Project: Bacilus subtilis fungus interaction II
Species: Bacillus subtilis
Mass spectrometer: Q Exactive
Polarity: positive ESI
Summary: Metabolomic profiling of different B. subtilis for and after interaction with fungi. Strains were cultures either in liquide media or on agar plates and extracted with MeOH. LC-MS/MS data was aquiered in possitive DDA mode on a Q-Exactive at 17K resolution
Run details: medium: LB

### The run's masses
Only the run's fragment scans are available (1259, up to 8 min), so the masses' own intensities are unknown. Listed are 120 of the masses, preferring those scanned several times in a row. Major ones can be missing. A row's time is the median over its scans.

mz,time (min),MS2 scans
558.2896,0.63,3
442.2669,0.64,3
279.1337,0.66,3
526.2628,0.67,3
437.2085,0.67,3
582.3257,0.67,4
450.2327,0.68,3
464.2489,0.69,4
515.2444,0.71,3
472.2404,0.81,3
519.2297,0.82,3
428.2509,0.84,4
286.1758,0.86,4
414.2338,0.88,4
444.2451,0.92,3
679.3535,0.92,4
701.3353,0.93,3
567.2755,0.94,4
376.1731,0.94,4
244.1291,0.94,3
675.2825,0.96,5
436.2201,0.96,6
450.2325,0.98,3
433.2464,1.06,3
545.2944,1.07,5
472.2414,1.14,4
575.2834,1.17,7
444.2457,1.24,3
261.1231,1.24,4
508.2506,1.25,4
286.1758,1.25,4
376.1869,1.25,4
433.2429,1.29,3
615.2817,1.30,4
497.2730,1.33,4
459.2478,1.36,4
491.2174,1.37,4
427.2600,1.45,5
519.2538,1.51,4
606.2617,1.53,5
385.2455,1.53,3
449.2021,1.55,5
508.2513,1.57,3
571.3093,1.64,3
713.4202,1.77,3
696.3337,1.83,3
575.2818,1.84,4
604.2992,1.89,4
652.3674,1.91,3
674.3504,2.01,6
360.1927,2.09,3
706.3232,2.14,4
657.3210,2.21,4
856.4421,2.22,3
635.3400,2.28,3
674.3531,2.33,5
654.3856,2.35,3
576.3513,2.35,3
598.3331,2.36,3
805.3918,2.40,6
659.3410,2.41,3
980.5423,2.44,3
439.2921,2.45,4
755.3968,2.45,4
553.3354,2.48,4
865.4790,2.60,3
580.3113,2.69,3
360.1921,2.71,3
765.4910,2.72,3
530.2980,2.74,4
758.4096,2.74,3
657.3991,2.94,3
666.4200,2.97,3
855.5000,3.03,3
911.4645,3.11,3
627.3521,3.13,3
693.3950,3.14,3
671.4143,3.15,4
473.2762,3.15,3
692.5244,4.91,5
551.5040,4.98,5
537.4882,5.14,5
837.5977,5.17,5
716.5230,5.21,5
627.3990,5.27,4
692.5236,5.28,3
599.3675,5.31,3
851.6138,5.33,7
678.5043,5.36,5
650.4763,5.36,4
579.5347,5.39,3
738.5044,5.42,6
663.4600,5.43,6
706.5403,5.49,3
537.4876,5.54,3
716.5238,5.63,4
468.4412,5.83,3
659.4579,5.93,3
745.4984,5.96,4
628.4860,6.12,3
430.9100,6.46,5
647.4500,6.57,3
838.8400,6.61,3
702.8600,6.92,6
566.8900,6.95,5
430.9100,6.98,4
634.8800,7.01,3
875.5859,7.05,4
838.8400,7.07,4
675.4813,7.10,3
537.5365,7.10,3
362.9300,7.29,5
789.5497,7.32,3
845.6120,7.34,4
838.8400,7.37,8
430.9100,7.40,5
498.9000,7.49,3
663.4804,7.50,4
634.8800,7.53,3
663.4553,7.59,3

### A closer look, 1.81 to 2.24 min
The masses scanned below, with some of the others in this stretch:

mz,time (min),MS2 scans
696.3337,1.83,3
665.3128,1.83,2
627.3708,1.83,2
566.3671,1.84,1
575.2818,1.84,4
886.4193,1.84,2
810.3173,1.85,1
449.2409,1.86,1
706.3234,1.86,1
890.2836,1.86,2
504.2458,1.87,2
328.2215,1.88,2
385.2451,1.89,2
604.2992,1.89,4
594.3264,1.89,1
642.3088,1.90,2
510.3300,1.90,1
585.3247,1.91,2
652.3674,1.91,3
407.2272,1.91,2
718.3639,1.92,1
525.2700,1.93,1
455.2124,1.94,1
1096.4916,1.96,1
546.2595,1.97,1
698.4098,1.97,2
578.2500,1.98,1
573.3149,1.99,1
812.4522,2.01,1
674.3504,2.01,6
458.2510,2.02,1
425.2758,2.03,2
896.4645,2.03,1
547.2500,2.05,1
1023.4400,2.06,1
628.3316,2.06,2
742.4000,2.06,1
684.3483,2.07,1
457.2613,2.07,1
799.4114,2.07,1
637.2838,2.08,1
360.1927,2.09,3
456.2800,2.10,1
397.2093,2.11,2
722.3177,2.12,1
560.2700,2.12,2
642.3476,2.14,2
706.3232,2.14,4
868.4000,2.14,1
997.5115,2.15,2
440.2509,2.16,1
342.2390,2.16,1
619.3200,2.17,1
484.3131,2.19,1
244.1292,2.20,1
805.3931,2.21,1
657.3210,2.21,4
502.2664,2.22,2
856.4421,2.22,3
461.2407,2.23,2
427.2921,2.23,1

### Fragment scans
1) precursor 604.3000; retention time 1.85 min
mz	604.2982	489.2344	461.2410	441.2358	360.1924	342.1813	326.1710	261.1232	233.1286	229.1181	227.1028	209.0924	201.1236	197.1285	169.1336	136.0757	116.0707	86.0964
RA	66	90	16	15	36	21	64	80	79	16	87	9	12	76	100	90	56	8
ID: Likely beta-casochemotide-1, CC(C)C(NC(=O)C1CCCN1C(=O)C(N)Cc1ccc(O)cc1)C(=O)NC(CCC(=O)O)C(=O)N1CCCC1C(=O)O or a close isomer (C29H41N5O9, [M+H]+). Estimated probability 0.79.
Annotated peaks: 86.0964 C5H12N+; 116.0707 C5H10NO2+; 136.0757 C8H10NO+; 169.1336 C9H17N2O+; 197.1285 C10H17N2O2+; 201.1236 C9H17N2O3+; 209.0924 C10H13N2O3+; 227.1028 C10H15N2O4+; 229.1181 C10H17N2O4+; 233.1286 C13H17N2O2+; 261.1232 C14H17N2O3+; 326.1710 C15H24N3O5+; 342.1813 C19H24N3O3+; 360.1924 C19H26N3O4+; 489.2344 C24H33N4O7+; 604.2982 precursor

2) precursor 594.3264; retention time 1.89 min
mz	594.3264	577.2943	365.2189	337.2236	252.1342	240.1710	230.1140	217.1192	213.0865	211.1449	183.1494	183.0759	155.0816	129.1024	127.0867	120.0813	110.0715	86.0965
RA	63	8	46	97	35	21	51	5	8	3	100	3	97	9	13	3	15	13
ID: Tentatively CCC(C)C(NC(=O)C1CCCN1C(=O)CNC(=O)C1CCCN1)C(=O)N1CCCC1C(=O)NC(CC(N)=O)C(=O)O or a related isomer (C27H43N7O8, [M+H]+). Estimated probability 0.70.
Annotated peaks: 86.0965 C5H12N+; 110.0715 C5H8N3+; 127.0867 C6H11N2O+; 129.1024 C6H13N2O+; 155.0816 C7H11N2O2+; 183.1494 C10H19N2O+; 240.1710 C12H22N3O2+; 252.1342 C12H18N3O3+; 577.2943 C27H41N6O8+ (loss of NH3); 594.3264 precursor

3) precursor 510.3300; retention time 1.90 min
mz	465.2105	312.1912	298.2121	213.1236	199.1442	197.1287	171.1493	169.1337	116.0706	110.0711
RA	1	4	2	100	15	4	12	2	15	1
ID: Likely CC(C)C(N)C(=O)NC(C(=O)NC(C(=O)N1CCCC1C(=O)N1CCCC1C(=O)O)C(C)C)C(C)C or a close isomer (C25H43N5O6, [M+H]+). Estimated probability 0.77.
Annotated peaks: 116.0706 C5H10NO2+; 171.1493 C9H19N2O+; 197.1287 C10H17N2O2+; 199.1442 C10H19N2O2+; 213.1236 C10H17N2O3+

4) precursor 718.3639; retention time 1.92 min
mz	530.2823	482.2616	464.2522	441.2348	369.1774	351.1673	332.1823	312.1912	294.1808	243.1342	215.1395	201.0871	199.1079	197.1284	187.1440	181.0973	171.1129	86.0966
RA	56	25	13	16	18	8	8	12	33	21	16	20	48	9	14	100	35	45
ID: Ion C30H52N7O13+, likely [M+H]+ of C30H51N7O13; structure open. Estimated probability 0.81.
Annotated peaks: 86.0966 C5H12N+; 171.1129 C8H15N2O2+; 181.0973 C9H13N2O2+; 187.1440 C9H19N2O2+; 197.1284 C10H17N2O2+; 199.1079 C9H15N2O3+; 215.1395 C10H19N2O3+; 294.1808 C15H24N3O3+

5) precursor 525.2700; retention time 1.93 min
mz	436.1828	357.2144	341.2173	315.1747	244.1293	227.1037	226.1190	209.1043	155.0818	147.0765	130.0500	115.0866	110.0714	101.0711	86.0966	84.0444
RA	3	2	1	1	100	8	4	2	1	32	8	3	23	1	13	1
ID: Ion formula C23H37N6O8+; adduct and structure open. A better scan would help confirm this. Estimated probability 0.91.
Annotated peaks: 86.0966 C5H12N+; 110.0714 C5H8N3+; 130.0500 C5H8NO3+; 147.0765 C5H11N2O3+; 226.1190 C10H16N3O3+; 244.1293 C10H18N3O4+

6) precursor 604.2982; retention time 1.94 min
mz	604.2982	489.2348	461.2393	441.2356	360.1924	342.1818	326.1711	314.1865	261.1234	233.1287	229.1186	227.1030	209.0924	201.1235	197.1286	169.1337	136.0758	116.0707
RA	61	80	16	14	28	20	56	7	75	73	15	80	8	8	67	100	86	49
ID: Likely beta-casochemotide-1, CC(C)C(NC(=O)C1CCCN1C(=O)C(N)Cc1ccc(O)cc1)C(=O)NC(CCC(=O)O)C(=O)N1CCCC1C(=O)O or a close isomer (C29H41N5O9, [M+H]+). Estimated probability 0.79.
Annotated peaks: 116.0707 C5H10NO2+; 136.0758 C8H10NO+; 169.1337 C9H17N2O+; 197.1286 C10H17N2O2+; 201.1235 C9H17N2O3+; 209.0924 C10H13N2O3+; 227.1030 C10H15N2O4+; 229.1186 C10H17N2O4+; 233.1287 C13H17N2O2+; 261.1234 C14H17N2O3+; 314.1865 C18H24N3O2+; 326.1711 C15H24N3O5+; 342.1818 C19H24N3O3+; 360.1924 C19H26N3O4+; 461.2393 C23H33N4O6+; 489.2348 C24H33N4O7+; 604.2982 precursor

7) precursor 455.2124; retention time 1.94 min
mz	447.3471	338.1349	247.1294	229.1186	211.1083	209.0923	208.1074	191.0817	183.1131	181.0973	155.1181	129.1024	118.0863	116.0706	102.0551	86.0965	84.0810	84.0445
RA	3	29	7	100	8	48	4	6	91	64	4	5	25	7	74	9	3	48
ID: Ion C20H31N4O8+, likely [M+H-H2O]+ of C20H32N4O9; structure open. A better scan would help confirm this. Estimated probability 0.81.
Structure candidates for C20H32N4O9 [M+H-H2O]+, most likely first: CC(C)C(NC(=O)C(CCC(=O)O)NC(=O)C1CCCN1C(=O)C(N)CCC(=O)O)C(=O)O (in silico): 0.13; not listed: 0.87
Annotated peaks: 84.0445 C4H6NO+; 86.0965 C5H12N+; 102.0551 C4H8NO2+; 116.0706 C5H10NO2+; 118.0863 C5H12NO2+; 129.1024 C6H13N2O+; 181.0973 C9H13N2O2+; 183.1131 C9H15N2O2+; 191.0817 C10H11N2O2+; 209.0923 C10H13N2O3+; 211.1083 C10H15N2O3+; 229.1186 C10H17N2O4+; 247.1294 C10H19N2O5+; 338.1349 C15H20N3O6+

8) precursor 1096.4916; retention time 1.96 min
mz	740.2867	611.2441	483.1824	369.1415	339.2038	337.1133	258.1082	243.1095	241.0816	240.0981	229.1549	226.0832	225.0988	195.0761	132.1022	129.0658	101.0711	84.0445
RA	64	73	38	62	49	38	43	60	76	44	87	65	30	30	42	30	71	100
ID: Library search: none. No confident formula. Fragments with one fitting formula: 101.0711 C4H9N2O+, 84.0445 C4H6NO+.

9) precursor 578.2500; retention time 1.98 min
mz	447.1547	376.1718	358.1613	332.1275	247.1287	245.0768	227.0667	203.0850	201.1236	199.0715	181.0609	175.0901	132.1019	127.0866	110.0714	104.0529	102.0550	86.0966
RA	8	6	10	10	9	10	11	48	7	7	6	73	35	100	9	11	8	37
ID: Ion C23H40N5O10S+, likely [M+H]+ of C23H39N5O10S; structure open. Estimated probability 0.91. Likely class: Carboxylic acids and derivatives. A better scan would help confirm this.
Annotated peaks: 86.0966 C5H12N+; 102.0550 C4H8NO2+; 104.0529 C4H10NS+; 110.0714 C5H8N3+; 127.0866 C6H11N2O+; 132.1019 C6H14NO2+; 175.0901 C7H15N2OS+; 181.0609 C8H9N2O3+; 199.0715 C8H11N2O4+; 201.1236 C9H17N2O3+; 227.0667 C9H11N2O5+

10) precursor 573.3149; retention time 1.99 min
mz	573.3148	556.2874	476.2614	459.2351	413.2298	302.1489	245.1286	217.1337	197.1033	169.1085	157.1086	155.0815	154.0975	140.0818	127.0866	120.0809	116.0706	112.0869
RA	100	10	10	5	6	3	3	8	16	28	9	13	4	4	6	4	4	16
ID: Tentatively NC(N)=NCCCC(N)C(=O)NCC(=O)N1CCCC1C(=O)NC(Cc1ccccc1)C(=O)N1CCCC1C(=O)O or a related isomer (C27H40N8O6, [M+H]+). Estimated probability 0.52.
Structure candidates for C27H40N8O6 [M+H]+, most likely first: NC(N)=NCCCC(N)C(=O)NCC(=O)N1CCCC1C(=O)NC(Cc1ccccc1)C(=O)N1CCCC1C(=O)O: 0.14; not listed: 0.86
Annotated peaks: 112.0869 C5H10N3+; 116.0706 C5H10NO2+; 120.0809 C8H10N+; 127.0866 C6H11N2O+; 140.0818 C6H10N3O+; 154.0975 C7H12N3O+; 155.0815 C7H11N2O2+; 157.1086 C6H13N4O+; 169.1085 C7H13N4O+; 217.1337 C13H17N2O+; 245.1286 C14H17N2O2+; 459.2351 C22H31N6O5+; 476.2614 C22H34N7O5+ (loss of C5H7NO); 556.2874 C27H38N7O6+ (loss of NH3); 573.3148 precursor

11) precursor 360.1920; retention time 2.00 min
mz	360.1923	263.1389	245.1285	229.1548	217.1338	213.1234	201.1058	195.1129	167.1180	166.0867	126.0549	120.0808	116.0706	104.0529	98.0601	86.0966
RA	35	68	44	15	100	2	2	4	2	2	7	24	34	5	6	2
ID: Likely Pro-Phe-Pro, O=C(NC(Cc1ccccc1)C(=O)N1CCCC1C(=O)O)C1CCCN1 or a close isomer (C19H25N3O4, [M+H]+). Estimated probability 0.74.
Annotated peaks: 98.0601 C5H8NO+; 116.0706 C5H10NO2+; 120.0808 C8H10N+; 126.0549 C6H8NO2+; 217.1338 C13H17N2O+; 229.1548 C11H21N2O3+; 245.1285 C14H17N2O2+; 263.1389 C14H19N2O3+ (loss of C5H7NO); 360.1923 precursor

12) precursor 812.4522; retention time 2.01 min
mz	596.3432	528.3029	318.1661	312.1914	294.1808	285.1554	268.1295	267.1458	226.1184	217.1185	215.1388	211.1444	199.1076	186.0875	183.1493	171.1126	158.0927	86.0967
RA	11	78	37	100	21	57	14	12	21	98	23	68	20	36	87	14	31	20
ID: Ion C36H62N9O12+, likely [M+H]+ of C36H61N9O12; structure open. Estimated probability 0.83.
Annotated peaks: 86.0967 C5H12N+; 158.0927 C6H12N3O2+; 171.1126 C8H15N2O2+; 183.1493 C10H19N2O+; 186.0875 C7H12N3O3+; 199.1076 C9H15N2O3+; 211.1444 C11H19N2O2+; 215.1388 C10H19N2O3+

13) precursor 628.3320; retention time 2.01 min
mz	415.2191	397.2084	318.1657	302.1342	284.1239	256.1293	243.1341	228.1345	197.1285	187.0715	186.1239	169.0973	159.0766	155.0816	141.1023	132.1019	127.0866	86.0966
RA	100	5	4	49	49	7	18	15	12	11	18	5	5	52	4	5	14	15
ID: Ion C27H46N7O10+, likely [M+H]+ of C27H45N7O10; structure open. Estimated probability 0.88.
Annotated peaks: 86.0966 C5H12N+; 127.0866 C6H11N2O+; 132.1019 C6H14NO2+; 141.1023 C7H13N2O+; 155.0816 C7H11N2O2+; 159.0766 C6H11N2O3+; 169.0973 C8H13N2O2+; 186.1239 C8H16N3O2+; 197.1285 C10H17N2O2+; 228.1345 C10H18N3O3+

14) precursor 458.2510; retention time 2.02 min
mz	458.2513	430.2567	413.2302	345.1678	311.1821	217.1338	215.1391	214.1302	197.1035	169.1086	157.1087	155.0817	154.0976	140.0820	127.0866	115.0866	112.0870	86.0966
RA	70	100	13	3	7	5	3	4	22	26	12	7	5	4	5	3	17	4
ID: Ion C22H32N7O4+, likely [M+H]+ of C22H31N7O4; structure open. Estimated probability 0.79.
Annotated peaks: 112.0870 C5H10N3+; 127.0866 C6H11N2O+; 140.0820 C6H10N3O+; 154.0976 C7H12N3O+; 155.0817 C7H11N2O2+; 157.1087 C6H13N4O+; 169.1086 C7H13N4O+; 197.1035 C8H13N4O2+; 217.1338 C13H17N2O+; 311.1821 C13H23N6O3+; 413.2302 C21H29N6O3+ (loss of CH3NO); 430.2567 C21H32N7O3+ (loss of CO); 458.2513 precursor

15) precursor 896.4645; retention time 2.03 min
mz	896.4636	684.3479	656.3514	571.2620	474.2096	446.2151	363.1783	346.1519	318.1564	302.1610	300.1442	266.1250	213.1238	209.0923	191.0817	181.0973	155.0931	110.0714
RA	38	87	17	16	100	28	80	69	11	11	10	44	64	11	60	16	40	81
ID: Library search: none. No confident formula.

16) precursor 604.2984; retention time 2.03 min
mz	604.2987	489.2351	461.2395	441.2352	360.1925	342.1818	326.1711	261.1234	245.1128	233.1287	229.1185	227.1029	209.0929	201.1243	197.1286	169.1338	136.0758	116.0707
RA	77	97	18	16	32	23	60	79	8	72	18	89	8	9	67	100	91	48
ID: Likely beta-casochemotide-1, CC(C)C(NC(=O)C1CCCN1C(=O)C(N)Cc1ccc(O)cc1)C(=O)NC(CCC(=O)O)C(=O)N1CCCC1C(=O)O or a close isomer (C29H41N5O9, [M+H]+). Estimated probability 0.79. Likely class: Polypeptides.
Annotated peaks: 116.0707 C5H10NO2+; 136.0758 C8H10NO+; 169.1338 C9H17N2O+; 197.1286 C10H17N2O2+; 201.1243 C9H17N2O3+; 209.0929 C10H13N2O3+; 227.1029 C10H15N2O4+; 229.1185 C10H17N2O4+; 233.1287 C13H17N2O2+; 245.1128 C10H17N2O5+; 261.1234 C14H17N2O3+; 326.1711 C15H24N3O5+; 342.1818 C19H24N3O3+; 360.1925 C19H26N3O4+; 489.2351 C24H33N4O7+; 604.2987 precursor

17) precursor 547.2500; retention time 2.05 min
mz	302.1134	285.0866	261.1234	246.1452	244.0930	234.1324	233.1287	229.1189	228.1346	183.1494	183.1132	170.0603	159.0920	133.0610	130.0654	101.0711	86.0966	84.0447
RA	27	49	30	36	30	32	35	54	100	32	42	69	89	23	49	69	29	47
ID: Ion C25H35N6O8+, likely [M+H]+ of C25H34N6O8; structure open. Estimated probability 0.90. Likely class: Polypeptides. A better scan would help confirm this.
Structure candidates for C25H34N6O8 [M+H]+, most likely first: CC(C)C(NC(=O)C(CCC(N)=O)NC(=O)C(CC(=O)O)NC(=O)C(N)Cc1c[nH]c2ccccc12)C(=O)O (in silico): 0.20; not listed: 0.80
Annotated peaks: 84.0447 C4H6NO+; 86.0966 C5H12N+; 101.0711 C4H9N2O+; 130.0654 C9H8N+; 133.0610 C4H9N2O3+; 159.0920 C10H11N2+; 170.0603 C11H8NO+; 183.1132 C9H15N2O2+; 183.1494 C10H19N2O+; 228.1346 C10H18N3O3+; 233.1287 C13H17N2O2+; 244.0930 C9H14N3O5+; 246.1452 C10H20N3O4+; 261.1234 C14H17N2O3+; 302.1134 C15H16N3O4+

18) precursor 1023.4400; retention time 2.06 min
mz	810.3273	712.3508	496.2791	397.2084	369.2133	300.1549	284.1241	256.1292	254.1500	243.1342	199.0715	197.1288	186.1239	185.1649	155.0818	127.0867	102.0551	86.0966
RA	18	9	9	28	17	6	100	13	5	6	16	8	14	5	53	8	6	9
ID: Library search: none. No confident formula. Fragments with one fitting formula: 102.0551 C4H8NO2+, 86.0966 C5H12N+.

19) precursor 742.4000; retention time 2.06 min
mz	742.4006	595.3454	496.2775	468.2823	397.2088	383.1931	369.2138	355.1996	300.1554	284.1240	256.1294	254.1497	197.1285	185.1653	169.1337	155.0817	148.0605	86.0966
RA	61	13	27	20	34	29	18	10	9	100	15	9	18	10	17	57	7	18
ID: Tentatively CCC(C)C(NC(=O)C(CCC(=O)O)NC(=O)CNC(=O)C1CCCN1C(=O)C(N)C(C)C)C(=O)NC(C(=O)NC(CCC(=O)O)C(=O)O)C(C)C or a related isomer (C33H55N7O12, [M+H]+). Estimated probability 0.55.
Annotated peaks: 86.0966 C5H12N+; 155.0817 C7H11N2O2+; 169.1337 C9H17N2O+; 185.1653 C10H21N2O+; 197.1285 C10H17N2O2+; 254.1497 C12H20N3O3+; 742.4006 precursor

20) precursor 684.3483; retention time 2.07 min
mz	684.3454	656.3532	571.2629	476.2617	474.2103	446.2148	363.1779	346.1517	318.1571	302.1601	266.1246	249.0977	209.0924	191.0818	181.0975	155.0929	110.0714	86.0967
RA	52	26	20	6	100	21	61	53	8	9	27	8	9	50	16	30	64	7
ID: Tentative composition C32H46N9O8+. Estimated probability 0.64.
Annotated peaks: 86.0967 C5H12N+; 110.0714 C5H8N3+; 155.0929 C6H11N4O+; 181.0975 C9H13N2O2+; 191.0818 C10H11N2O2+; 209.0924 C10H13N2O3+; 656.3532 C31H46N9O7+ (loss of CO); 684.3454 precursor

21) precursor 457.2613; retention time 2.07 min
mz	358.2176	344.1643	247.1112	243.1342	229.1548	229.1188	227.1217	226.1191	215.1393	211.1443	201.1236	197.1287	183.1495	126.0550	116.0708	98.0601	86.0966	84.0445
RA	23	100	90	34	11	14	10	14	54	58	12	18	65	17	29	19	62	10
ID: Ion C21H37N4O7+, likely [M+H]+ of C21H36N4O7; structure open. A better scan would help confirm this. Estimated probability 0.79.
Annotated peaks: 84.0445 C4H6NO+; 86.0966 C5H12N+; 98.0601 C5H8NO+; 116.0708 C5H10NO2+; 126.0550 C6H8NO2+; 183.1495 C10H19N2O+; 197.1287 C10H17N2O2+; 201.1236 C9H17N2O3+; 211.1443 C11H19N2O2+; 215.1393 C10H19N2O3+; 226.1191 C10H16N3O3+; 229.1188 C10H17N2O4+; 229.1548 C11H21N2O3+; 243.1342 C11H19N2O4+; 247.1112 C18H15O+; 344.1643 C18H22N3O4+

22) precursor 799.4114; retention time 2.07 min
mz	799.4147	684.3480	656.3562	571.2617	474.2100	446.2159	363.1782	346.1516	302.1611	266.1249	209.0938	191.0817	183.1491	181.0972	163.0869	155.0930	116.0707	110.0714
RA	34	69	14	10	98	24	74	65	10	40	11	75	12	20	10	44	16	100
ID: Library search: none. No confident formula. Fragments with one fitting formula: 116.0707 C5H10NO2+.

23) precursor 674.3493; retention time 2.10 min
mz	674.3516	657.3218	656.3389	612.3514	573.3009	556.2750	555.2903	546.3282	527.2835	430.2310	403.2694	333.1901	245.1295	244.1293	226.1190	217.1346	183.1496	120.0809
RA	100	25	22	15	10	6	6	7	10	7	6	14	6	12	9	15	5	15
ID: Tentatively CC(C)C(NC(=O)C(CO)NC(=O)C(CCC(N)=O)NC(=O)C1CCCN1C(=O)C1CCCN1C(=O)C(N)Cc1ccccc1)C(=O)O or a related isomer (C32H47N7O9, [M+H]+). Estimated probability 0.67. Likely class: Polypeptides. A better scan would help confirm this.
Annotated peaks: 120.0809 C8H10N+; 183.1496 C10H19N2O+; 217.1346 C13H17N2O+; 226.1190 C10H16N3O3+; 245.1295 C14H17N2O2+; 555.2903 C28H39N6O6+; 573.3009 C28H41N6O7+; 612.3514 C31H46N7O6+ (loss of CH2O3); 656.3389 C32H46N7O8+ (loss of H2O); 657.3218 C32H45N6O9+ (loss of NH3); 674.3516 precursor

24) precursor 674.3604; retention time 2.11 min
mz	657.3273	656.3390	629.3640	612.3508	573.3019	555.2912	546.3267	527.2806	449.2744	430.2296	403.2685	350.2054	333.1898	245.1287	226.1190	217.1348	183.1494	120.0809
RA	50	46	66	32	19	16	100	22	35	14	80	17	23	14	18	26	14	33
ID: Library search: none. No confident formula.

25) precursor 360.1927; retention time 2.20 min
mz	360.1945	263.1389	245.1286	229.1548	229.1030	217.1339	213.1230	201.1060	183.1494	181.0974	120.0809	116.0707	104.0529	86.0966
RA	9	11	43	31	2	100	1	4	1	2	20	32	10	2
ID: Likely Pro-Phe-Pro, O=C(NC(Cc1ccccc1)C(=O)N1CCCC1C(=O)O)C1CCCN1 or a close isomer (C19H25N3O4, [M+H]+). Estimated probability 0.75.
Annotated peaks: 116.0707 C5H10NO2+; 120.0809 C8H10N+; 217.1339 C13H17N2O+; 229.1548 C11H21N2O3+; 245.1286 C14H17N2O2+; 263.1389 C14H19N2O3+ (loss of C5H7NO); 360.1945 precursor

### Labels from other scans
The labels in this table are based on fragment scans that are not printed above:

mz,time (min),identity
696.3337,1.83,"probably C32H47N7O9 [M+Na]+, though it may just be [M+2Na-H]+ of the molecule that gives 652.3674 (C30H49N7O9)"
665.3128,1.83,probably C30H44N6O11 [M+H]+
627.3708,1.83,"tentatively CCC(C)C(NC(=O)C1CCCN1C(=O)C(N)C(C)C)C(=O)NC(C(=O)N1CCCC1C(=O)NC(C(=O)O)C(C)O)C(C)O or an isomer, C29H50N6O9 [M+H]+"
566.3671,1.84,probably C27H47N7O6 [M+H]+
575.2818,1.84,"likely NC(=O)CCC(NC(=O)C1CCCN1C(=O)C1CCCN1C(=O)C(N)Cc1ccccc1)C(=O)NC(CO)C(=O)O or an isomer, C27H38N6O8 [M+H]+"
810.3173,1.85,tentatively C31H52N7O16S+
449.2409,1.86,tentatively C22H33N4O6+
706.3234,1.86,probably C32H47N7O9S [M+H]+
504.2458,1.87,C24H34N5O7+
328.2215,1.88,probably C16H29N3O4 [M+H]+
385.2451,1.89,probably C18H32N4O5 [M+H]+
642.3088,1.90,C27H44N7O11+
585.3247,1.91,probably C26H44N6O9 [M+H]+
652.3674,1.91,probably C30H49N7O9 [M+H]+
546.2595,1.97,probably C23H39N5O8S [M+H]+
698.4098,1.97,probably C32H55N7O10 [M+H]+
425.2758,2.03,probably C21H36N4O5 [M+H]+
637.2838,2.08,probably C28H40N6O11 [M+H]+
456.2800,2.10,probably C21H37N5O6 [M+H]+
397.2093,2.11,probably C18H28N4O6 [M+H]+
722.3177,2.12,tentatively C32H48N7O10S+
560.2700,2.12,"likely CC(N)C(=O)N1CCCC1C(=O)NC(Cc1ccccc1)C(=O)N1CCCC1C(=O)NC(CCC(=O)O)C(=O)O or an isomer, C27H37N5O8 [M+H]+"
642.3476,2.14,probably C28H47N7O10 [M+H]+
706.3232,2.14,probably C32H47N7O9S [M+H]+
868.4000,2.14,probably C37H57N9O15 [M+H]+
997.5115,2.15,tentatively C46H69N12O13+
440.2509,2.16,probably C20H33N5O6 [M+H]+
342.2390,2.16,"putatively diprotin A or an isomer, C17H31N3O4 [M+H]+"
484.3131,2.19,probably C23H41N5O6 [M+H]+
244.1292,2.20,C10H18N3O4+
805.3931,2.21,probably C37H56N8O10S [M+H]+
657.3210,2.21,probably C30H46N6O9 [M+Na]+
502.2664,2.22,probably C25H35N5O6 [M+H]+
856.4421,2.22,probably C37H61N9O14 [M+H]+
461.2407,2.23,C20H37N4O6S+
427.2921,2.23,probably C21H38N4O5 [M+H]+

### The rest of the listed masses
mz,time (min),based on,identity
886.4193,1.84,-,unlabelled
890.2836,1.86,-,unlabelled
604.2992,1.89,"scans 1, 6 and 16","likely beta-casochemotide-1 or an isomer, C29H41N5O9 [M+H]+"
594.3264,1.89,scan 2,"tentatively CCC(C)C(NC(=O)C1CCCN1C(=O)CNC(=O)C1CCCN1)C(=O)N1CCCC1C(=O)NC(CC(N)=O)C(=O)O or an isomer, C27H43N7O8 [M+H]+"
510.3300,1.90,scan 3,"likely CC(C)C(N)C(=O)NC(C(=O)NC(C(=O)N1CCCC1C(=O)N1CCCC1C(=O)O)C(C)C)C(C)C or an isomer, C25H43N5O6 [M+H]+"
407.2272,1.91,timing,probably [M+Na]+ of the molecule that gives 385.2451 (C18H32N4O5)
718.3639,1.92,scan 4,probably C30H51N7O13 [M+H]+
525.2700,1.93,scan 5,probably C23H37N6O8+
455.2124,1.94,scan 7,probably C20H32N4O9 [M+H-H2O]+
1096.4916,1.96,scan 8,unlabelled
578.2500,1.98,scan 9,probably C23H39N5O10S [M+H]+
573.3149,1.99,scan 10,"tentatively NC(N)=NCCCC(N)C(=O)NCC(=O)N1CCCC1C(=O)NC(Cc1ccccc1)C(=O)N1CCCC1C(=O)O or an isomer, C27H40N8O6 [M+H]+"
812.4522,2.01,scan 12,probably C36H61N9O12 [M+H]+
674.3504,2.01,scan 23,"tentatively CC(C)C(NC(=O)C(CO)NC(=O)C(CCC(N)=O)NC(=O)C1CCCN1C(=O)C1CCCN1C(=O)C(N)Cc1ccccc1)C(=O)O or an isomer, C32H47N7O9 [M+H]+"
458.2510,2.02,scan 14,probably C22H31N7O4 [M+H]+
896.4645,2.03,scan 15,unlabelled
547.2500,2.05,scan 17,probably C25H34N6O8 [M+H]+
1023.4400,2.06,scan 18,unlabelled
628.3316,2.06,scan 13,probably C27H45N7O10 [M+H]+
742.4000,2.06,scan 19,"tentatively CCC(C)C(NC(=O)C(CCC(=O)O)NC(=O)CNC(=O)C1CCCN1C(=O)C(N)C(C)C)C(=O)NC(C(=O)NC(CCC(=O)O)C(=O)O)C(C)C or an isomer, C33H55N7O12 [M+H]+"
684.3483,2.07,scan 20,tentatively C32H46N9O8+
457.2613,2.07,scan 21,probably C21H36N4O7 [M+H]+
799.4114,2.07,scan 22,unlabelled
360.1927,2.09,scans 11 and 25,"likely Pro-Phe-Pro or an isomer, C19H25N3O4 [M+H]+"
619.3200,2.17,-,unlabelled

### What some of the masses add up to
- At 1.89 min, 2 masses probably come from one molecule, C18H32N4O5: 385.2451 [M+H]+ and 407.2272 [M+Na]+.